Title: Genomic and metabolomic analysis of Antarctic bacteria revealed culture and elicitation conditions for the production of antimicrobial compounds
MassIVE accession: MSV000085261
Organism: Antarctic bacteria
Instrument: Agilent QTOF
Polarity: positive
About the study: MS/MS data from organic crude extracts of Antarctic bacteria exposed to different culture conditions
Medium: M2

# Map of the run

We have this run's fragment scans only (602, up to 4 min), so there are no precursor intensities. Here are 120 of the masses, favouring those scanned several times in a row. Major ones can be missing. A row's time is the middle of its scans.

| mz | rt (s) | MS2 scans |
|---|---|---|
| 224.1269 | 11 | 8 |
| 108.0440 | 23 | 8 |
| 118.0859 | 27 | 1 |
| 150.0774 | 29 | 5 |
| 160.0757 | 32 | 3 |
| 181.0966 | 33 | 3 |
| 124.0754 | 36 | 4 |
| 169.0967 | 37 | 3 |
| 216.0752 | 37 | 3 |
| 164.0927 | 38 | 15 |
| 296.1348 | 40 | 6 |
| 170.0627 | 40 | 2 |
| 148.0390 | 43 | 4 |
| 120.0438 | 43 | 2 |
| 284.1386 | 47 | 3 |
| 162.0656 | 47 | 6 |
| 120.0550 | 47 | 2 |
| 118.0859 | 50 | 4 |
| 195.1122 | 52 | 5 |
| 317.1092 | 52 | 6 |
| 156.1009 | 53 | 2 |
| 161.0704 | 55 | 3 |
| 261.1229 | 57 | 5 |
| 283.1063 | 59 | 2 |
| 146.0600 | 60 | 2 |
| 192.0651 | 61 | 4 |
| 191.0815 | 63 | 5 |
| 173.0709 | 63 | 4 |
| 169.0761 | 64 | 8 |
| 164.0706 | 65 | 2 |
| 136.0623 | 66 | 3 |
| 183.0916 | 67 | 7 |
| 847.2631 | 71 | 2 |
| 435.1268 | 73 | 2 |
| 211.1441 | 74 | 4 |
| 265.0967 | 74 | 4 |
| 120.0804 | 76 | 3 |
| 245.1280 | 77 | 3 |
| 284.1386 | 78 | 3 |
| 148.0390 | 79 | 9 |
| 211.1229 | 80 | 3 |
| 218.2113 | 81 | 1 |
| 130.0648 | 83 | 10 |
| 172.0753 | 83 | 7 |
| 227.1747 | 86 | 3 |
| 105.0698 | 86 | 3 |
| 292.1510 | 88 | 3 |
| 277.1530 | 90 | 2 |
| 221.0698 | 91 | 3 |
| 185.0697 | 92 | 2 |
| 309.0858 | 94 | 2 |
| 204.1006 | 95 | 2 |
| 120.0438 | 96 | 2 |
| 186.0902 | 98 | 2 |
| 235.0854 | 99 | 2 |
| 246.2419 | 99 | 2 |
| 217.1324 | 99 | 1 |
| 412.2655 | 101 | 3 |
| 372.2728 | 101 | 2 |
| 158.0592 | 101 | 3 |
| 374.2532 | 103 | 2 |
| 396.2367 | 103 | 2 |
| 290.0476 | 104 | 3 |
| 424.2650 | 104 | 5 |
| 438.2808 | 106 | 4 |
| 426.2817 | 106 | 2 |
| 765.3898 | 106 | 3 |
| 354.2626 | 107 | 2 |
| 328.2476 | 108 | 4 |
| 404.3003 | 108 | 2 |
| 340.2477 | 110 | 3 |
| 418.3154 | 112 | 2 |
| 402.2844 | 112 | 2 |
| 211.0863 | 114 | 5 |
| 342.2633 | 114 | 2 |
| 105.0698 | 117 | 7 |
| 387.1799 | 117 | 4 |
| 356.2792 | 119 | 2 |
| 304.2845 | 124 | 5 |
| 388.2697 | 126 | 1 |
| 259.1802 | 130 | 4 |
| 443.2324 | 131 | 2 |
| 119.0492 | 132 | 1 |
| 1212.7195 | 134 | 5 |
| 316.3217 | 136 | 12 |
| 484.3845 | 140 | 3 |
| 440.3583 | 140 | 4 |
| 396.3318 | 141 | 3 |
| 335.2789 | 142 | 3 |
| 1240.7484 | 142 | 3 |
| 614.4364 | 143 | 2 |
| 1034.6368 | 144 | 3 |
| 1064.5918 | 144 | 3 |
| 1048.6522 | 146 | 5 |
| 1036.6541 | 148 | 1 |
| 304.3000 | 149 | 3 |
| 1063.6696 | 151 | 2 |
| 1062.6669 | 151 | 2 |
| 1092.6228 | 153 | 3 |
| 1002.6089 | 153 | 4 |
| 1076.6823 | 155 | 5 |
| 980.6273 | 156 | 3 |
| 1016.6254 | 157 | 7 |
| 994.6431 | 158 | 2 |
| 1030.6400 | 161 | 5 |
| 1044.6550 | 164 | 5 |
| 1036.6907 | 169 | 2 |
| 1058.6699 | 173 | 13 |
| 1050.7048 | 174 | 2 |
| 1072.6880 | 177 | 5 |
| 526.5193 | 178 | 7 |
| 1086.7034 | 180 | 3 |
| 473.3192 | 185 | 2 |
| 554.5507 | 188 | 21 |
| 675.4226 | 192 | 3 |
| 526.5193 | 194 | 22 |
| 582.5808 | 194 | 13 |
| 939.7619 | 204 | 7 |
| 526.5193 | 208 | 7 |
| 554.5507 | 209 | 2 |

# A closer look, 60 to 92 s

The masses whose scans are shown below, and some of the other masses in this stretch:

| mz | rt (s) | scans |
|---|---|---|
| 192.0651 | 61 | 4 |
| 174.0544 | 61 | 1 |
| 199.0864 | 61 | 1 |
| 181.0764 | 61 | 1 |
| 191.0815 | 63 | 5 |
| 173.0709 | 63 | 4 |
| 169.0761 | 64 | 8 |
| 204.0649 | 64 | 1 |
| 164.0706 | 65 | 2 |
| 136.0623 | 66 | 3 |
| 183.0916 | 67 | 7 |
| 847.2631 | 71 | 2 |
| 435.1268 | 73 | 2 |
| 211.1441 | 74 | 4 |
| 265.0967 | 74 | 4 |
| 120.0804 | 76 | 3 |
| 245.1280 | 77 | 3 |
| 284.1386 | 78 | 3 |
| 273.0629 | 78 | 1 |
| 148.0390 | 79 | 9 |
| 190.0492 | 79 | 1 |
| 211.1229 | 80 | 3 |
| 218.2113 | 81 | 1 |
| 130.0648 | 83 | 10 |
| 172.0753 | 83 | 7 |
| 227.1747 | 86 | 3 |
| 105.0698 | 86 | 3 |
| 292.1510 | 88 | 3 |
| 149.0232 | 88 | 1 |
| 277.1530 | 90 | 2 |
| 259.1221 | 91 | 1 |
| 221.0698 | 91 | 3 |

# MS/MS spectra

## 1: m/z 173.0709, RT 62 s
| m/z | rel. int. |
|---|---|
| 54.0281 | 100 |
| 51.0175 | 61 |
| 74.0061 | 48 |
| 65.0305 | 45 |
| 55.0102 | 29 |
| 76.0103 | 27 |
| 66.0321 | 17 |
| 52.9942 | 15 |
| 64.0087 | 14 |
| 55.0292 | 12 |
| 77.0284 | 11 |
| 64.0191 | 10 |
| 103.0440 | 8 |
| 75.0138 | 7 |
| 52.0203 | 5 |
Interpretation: The ion is C10H9N2O+. This scan alone may not settle the call. Some main peaks are unassigned, so the spectrum may be mixed.

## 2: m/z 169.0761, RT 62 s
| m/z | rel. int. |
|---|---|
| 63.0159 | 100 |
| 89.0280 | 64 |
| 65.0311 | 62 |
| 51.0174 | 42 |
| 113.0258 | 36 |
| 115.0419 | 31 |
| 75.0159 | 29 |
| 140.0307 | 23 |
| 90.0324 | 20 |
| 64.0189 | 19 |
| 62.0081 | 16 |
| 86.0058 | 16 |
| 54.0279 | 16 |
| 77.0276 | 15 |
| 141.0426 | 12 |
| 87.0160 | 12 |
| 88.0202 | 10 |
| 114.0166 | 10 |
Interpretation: The ion is C11H9N2+. This scan alone may not settle the call. Some main peaks are unassigned, so the spectrum may be mixed.

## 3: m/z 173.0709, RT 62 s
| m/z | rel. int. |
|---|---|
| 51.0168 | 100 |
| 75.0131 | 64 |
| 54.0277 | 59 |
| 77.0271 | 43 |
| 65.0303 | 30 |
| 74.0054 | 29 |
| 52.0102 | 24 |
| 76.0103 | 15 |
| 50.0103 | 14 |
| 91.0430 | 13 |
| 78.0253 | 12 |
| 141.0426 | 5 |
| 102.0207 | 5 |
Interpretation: The ion is C10H9N2O+. This scan alone may not settle the call. Some main peaks are unassigned, so the spectrum may be mixed.

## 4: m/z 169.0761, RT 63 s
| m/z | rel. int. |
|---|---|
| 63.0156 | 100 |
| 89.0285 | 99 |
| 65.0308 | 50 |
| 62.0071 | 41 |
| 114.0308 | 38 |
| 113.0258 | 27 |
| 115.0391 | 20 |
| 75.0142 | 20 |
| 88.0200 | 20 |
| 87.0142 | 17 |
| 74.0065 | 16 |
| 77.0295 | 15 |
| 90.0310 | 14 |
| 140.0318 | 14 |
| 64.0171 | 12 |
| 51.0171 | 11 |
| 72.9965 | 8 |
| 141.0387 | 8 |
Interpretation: The ion is C11H9N2+. This scan alone may not settle the call. Some main peaks are unassigned, so the spectrum may be mixed.

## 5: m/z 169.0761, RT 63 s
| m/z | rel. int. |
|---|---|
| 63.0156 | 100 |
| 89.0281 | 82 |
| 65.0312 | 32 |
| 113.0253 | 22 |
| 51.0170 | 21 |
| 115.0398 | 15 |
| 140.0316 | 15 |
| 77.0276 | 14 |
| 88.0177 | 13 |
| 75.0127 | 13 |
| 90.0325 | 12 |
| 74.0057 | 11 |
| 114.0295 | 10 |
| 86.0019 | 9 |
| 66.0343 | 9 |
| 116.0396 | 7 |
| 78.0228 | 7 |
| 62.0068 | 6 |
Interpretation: The ion is C11H9N2+. This scan alone may not settle the call. Some main peaks are unassigned, so the spectrum may be mixed.

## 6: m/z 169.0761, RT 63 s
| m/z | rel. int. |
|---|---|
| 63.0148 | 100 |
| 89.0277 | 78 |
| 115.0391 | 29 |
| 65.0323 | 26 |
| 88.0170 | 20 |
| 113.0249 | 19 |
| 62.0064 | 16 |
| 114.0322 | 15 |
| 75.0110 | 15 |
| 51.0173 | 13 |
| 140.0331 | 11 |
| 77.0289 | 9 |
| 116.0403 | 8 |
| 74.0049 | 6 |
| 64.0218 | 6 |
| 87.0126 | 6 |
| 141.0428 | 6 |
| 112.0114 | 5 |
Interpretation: The ion is C11H9N2+. This scan alone may not settle the call. Some main peaks are unassigned, so the spectrum may be mixed.

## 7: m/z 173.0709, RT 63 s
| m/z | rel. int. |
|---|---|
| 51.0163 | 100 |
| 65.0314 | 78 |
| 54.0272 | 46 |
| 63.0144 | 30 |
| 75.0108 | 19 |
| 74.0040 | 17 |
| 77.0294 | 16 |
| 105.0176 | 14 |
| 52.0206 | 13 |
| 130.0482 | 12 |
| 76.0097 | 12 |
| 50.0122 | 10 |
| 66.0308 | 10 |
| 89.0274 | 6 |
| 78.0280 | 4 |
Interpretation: The ion is C10H9N2O+. This scan alone may not settle the call. Some main peaks are unassigned, so the spectrum may be mixed.

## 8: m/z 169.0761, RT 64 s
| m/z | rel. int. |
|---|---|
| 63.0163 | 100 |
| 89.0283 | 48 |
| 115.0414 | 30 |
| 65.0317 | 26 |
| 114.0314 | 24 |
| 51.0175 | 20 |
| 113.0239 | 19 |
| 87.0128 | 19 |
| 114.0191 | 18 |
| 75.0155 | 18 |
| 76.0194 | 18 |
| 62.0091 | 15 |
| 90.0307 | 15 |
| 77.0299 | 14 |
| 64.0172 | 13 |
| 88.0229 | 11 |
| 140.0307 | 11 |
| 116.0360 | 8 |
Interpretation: The ion is C11H9N2+. This scan alone may not settle the call. Some main peaks are unassigned, so the spectrum may be mixed.

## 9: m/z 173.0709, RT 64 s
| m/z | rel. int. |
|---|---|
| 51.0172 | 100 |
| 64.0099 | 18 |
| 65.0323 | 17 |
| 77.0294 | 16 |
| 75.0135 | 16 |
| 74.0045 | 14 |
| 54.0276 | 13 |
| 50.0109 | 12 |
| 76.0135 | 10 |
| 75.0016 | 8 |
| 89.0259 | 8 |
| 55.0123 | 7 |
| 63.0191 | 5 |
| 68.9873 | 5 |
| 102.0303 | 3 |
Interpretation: The ion is C10H9N2O+. This scan alone may not settle the call. Some main peaks are unassigned, so the spectrum may be mixed.

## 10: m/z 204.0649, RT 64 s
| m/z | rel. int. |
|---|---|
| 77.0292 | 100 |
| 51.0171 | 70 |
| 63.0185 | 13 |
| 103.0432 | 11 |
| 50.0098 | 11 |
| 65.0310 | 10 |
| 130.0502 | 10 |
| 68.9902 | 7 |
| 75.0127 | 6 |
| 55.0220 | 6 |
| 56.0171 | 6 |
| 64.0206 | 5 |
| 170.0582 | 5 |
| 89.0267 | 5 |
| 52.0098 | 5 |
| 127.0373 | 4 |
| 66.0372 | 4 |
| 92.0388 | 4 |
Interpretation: Ion formula probably C11H10NO3+. This scan alone may not settle the call. Some main peaks are unassigned, so the spectrum may be mixed.

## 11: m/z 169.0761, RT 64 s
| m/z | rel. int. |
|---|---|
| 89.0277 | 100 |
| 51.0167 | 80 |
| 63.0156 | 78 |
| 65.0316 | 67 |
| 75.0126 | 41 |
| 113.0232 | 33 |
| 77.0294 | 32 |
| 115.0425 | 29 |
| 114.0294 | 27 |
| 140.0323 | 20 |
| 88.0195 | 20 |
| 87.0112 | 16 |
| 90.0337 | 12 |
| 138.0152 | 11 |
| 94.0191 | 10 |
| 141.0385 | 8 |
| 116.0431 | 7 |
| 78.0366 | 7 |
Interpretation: The ion is C11H9N2+. This scan alone may not settle the call. Some main peaks are unassigned, so the spectrum may be mixed.

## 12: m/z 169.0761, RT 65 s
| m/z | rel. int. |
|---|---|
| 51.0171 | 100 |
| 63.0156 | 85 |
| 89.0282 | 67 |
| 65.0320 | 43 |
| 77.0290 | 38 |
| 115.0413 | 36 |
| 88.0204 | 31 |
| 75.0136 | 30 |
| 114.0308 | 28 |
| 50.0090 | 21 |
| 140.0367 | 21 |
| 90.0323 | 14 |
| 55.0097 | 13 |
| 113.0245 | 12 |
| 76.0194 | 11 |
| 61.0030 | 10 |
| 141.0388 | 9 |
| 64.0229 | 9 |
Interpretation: The ion is C11H9N2+. This scan alone may not settle the call. Some main peaks are unassigned, so the spectrum may be mixed.

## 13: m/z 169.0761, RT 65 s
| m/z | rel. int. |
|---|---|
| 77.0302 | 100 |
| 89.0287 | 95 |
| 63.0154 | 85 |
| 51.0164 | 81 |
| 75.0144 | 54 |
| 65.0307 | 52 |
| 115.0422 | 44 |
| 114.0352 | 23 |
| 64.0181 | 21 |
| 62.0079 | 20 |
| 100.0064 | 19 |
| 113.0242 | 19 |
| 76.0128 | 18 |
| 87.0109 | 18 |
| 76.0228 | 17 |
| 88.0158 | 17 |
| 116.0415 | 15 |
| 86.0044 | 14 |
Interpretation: The ion is C11H9N2+. This scan alone may not settle the call. Some main peaks are unassigned, so the spectrum may be mixed.

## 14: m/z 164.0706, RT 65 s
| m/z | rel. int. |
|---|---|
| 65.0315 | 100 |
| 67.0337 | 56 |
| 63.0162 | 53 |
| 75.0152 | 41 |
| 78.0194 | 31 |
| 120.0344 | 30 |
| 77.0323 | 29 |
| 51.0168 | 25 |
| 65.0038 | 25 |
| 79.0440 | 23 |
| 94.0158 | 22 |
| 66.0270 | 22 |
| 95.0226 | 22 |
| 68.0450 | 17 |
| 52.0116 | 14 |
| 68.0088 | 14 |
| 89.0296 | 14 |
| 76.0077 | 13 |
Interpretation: Ion formula probably C9H10NO2+. This scan alone may not settle the call. Some main peaks are unassigned, so the spectrum may be mixed.

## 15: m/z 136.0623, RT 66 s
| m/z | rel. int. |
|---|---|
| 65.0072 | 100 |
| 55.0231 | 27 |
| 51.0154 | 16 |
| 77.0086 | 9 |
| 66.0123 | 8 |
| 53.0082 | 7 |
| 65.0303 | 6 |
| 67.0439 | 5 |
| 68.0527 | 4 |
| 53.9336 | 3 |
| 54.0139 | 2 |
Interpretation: Ion formula probably C5H6N5+. This scan alone may not settle the call. Some main peaks are unassigned, so the spectrum may be mixed.

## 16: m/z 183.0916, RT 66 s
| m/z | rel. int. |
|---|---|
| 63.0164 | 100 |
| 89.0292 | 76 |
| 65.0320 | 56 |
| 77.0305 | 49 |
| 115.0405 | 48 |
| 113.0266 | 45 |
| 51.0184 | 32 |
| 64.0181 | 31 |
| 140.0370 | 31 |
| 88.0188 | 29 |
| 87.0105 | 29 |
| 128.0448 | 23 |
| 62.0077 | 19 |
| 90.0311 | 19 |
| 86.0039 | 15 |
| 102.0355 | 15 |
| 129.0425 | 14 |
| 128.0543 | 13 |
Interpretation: Ion formula probably C12H11N2+. This scan alone may not settle the call. Some main peaks are unassigned, so the spectrum may be mixed.

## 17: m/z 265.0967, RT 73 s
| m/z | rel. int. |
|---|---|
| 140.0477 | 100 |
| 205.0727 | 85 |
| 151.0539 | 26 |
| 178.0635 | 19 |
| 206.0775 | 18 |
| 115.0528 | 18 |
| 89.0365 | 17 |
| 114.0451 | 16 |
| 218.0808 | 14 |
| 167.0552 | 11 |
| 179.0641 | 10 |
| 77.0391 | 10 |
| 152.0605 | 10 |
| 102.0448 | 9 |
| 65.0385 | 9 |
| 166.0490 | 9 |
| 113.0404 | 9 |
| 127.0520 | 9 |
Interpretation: Ion C16H13N2O2+, likely [M+H]+ of C16H12N2O2; structure open.
Assigned peaks:
65.0385: C5H5+
77.0391: C6H5+ (loss of C10H8N2O2)
115.0528: C9H7+ (loss of C7H6N2O2)
140.0477: C10H6N+ (loss of C6H7NO2)
151.0539: C12H7+ (loss of C4H6N2O2)
178.0635: C13H8N+ (loss of C3H5NO2)
Chance of each structure for C16H12N2O2 [M+H]+:
21% Perlolyrine, OCc1ccc(-c2nccc3c2[nH]c2ccccc23)o1
7% 2-(1H-indolizino[8,7-b]indol-2-yl)acetic acid, O=C(O)CC1=Cn2ccc3c4ccccc4nc-3c2C1
3% [2-(9H-pyrido[3,4-b]indol-1-yl)furan-3-yl]methanol, OCc1ccoc1-c1nccc2c1[nH]c1ccccc12
69% something else

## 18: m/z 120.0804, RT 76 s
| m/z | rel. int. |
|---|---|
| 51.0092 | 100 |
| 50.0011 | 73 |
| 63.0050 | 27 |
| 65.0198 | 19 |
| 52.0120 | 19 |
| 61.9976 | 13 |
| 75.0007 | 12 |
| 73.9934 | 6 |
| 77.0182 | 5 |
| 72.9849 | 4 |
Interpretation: The ion is C8H10N+.
Assigned peaks:
50.0011: C3N+ (loss of C5H10)

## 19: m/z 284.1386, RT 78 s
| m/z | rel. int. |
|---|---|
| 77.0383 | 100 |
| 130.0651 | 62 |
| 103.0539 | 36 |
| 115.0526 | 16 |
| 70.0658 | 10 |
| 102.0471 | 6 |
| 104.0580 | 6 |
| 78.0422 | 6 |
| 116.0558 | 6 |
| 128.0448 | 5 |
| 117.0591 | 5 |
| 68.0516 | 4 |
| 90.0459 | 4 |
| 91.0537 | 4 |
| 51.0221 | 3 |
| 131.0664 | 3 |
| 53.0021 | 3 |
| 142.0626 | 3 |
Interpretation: Level 3: C16H17N3O2 | [M+H]+ | cyclo(L-Trp-L-Pro) or isomer | O=C1NC(Cc2c[nH]c3ccccc23)C(=O)N2CCCC12.
Assigned peaks:
51.0221: C4H3+
70.0658: C4H8N+
77.0383: C6H5+
91.0537: C7H7+ (loss of C9H11N3O2)
103.0539: C8H7+ (loss of C8H11N3O2)
115.0526: C9H7+ (loss of C7H11N3O2)
128.0448: C4H6N3O2+ (loss of C12H12)
130.0651: C9H8N+ (loss of C7H10N2O2)

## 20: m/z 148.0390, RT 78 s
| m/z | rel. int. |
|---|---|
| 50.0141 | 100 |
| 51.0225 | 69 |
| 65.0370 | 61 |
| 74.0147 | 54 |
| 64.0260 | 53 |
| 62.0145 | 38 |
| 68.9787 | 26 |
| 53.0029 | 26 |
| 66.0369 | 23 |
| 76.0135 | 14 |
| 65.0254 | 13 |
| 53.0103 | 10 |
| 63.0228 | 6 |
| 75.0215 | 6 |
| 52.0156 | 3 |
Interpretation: The ion is C8H6NO2+.
Assigned peaks:
51.0225: C4H3+ (loss of C4H3NO2)
53.0029: C3HO+ (loss of C5H5NO)
63.0228: C5H3+ (loss of C3H3NO2)
65.0370: C5H5+ (loss of C3HNO2)

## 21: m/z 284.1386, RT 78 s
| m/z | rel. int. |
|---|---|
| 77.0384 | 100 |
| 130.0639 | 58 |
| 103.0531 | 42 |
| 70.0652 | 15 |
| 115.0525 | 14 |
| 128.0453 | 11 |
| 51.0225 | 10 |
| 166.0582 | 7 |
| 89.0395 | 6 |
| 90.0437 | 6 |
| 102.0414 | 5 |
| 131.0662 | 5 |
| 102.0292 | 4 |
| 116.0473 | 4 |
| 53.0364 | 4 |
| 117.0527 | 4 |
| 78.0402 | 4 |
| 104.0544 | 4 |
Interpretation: Level 3: C16H17N3O2 | [M+H]+ | cyclo(L-Trp-L-Pro) or isomer | O=C1NC(Cc2c[nH]c3ccccc23)C(=O)N2CCCC12.
Assigned peaks:
51.0225: C4H3+
70.0652: C4H8N+
77.0384: C6H5+
89.0395: C7H5+ (loss of C9H13N3O2)
103.0531: C8H7+ (loss of C8H11N3O2)
115.0525: C9H7+ (loss of C7H11N3O2)
128.0453: C4H6N3O2+ (loss of C12H12)
130.0639: C9H8N+ (loss of C7H10N2O2)

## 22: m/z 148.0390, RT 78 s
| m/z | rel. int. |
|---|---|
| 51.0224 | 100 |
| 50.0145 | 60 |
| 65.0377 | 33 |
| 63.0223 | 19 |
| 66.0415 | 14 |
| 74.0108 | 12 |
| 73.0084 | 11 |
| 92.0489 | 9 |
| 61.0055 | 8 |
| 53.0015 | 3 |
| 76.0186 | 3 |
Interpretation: The ion is C8H6NO2+.
Assigned peaks:
51.0224: C4H3+ (loss of C4H3NO2)
63.0223: C5H3+ (loss of C3H3NO2)
65.0377: C5H5+ (loss of C3HNO2)
92.0489: C6H6N+ (loss of C2O2)

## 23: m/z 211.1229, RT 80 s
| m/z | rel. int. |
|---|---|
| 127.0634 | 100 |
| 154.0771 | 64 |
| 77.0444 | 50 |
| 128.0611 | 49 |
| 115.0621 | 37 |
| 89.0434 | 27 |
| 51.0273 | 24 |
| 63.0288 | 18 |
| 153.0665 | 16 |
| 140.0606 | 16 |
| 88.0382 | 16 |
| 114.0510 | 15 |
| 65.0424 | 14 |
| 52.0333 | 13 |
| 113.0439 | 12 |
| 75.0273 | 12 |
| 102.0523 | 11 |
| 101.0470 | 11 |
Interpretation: Ion formula probably C14H15N2+. This scan alone may not settle the call. Some main peaks are unassigned, so the spectrum may be mixed.

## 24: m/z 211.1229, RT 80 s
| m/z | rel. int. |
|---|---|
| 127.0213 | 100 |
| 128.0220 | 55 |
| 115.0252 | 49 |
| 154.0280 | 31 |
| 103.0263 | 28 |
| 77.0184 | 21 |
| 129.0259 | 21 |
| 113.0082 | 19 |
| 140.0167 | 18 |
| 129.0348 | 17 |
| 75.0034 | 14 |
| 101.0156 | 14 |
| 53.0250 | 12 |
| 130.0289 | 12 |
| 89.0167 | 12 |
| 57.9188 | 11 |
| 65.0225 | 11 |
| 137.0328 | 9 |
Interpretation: Ion formula probably C14H15N2+. This scan alone may not settle the call. Some main peaks are unassigned, so the spectrum may be mixed.

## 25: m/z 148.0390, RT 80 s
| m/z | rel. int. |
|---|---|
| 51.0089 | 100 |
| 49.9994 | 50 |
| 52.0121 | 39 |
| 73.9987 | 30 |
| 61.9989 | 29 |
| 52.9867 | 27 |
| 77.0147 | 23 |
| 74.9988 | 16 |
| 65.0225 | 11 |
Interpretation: The ion is C8H6NO2+. This scan alone may not settle the call. Some main peaks are unassigned, so the spectrum may be mixed.

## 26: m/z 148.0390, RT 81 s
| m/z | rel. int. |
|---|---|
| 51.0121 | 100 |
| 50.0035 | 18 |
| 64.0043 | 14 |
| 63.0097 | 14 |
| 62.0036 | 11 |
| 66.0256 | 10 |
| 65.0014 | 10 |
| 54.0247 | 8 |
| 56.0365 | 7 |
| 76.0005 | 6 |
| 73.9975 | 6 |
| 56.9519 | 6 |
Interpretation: The ion is C8H6NO2+. This scan alone may not settle the call. Some main peaks are unassigned, so the spectrum may be mixed.

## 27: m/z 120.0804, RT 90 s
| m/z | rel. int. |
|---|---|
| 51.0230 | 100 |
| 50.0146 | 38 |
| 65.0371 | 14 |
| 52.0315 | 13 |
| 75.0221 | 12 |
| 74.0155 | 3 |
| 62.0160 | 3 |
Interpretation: The ion is C8H10N+.
Assigned peaks:
51.0230: C4H3+ (loss of C4H7N)
65.0371: C5H5+ (loss of C3H5N)

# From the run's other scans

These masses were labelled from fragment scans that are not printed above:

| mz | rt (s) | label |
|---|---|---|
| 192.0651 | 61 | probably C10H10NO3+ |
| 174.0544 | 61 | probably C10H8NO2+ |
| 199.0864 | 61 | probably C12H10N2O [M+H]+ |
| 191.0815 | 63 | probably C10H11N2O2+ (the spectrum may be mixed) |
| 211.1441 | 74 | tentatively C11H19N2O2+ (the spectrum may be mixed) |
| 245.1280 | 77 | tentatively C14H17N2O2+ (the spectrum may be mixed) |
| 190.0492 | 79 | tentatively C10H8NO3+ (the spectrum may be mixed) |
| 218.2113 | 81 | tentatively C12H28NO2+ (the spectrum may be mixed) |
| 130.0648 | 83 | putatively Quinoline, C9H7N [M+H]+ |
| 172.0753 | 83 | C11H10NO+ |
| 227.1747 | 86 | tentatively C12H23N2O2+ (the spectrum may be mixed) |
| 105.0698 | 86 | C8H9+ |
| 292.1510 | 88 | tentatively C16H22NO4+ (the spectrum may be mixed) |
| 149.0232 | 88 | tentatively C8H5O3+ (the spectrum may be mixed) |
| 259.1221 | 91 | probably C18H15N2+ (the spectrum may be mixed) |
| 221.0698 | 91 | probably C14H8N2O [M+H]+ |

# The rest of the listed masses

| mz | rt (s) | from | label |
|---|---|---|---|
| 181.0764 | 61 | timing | probably [M+H-H2O]+ of the molecule that gives 199.0864 (C12H10N2O) |
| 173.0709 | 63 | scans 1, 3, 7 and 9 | probably C10H9N2O+ (the spectrum may be mixed) |
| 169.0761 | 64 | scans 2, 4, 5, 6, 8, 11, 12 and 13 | probably C11H9N2+ (the spectrum may be mixed) |
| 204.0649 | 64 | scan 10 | tentatively C11H10NO3+ (the spectrum may be mixed) |
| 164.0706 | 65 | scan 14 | tentatively C9H10NO2+ (the spectrum may be mixed) |
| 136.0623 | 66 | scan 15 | tentatively C5H6N5+ (the spectrum may be mixed) |
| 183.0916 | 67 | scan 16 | tentatively C12H11N2+ (the spectrum may be mixed) |
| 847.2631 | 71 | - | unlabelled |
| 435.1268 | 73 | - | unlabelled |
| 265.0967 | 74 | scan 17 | probably C16H12N2O2 [M+H]+ |
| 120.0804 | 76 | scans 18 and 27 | C8H10N+ |
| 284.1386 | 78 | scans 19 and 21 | tentatively cyclo(L-Trp-L-Pro) or an isomer, C16H17N3O2 [M+H]+ |
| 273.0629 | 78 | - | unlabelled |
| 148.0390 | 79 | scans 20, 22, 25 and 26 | C8H6NO2+ |
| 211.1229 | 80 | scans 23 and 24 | tentatively C14H15N2+ (the spectrum may be mixed) |
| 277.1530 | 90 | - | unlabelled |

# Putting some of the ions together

- At 61 s, 2 masses probably come from one molecule, C12H10N2O: 199.0864 [M+H]+ and 181.0764 [M+H-H2O]+.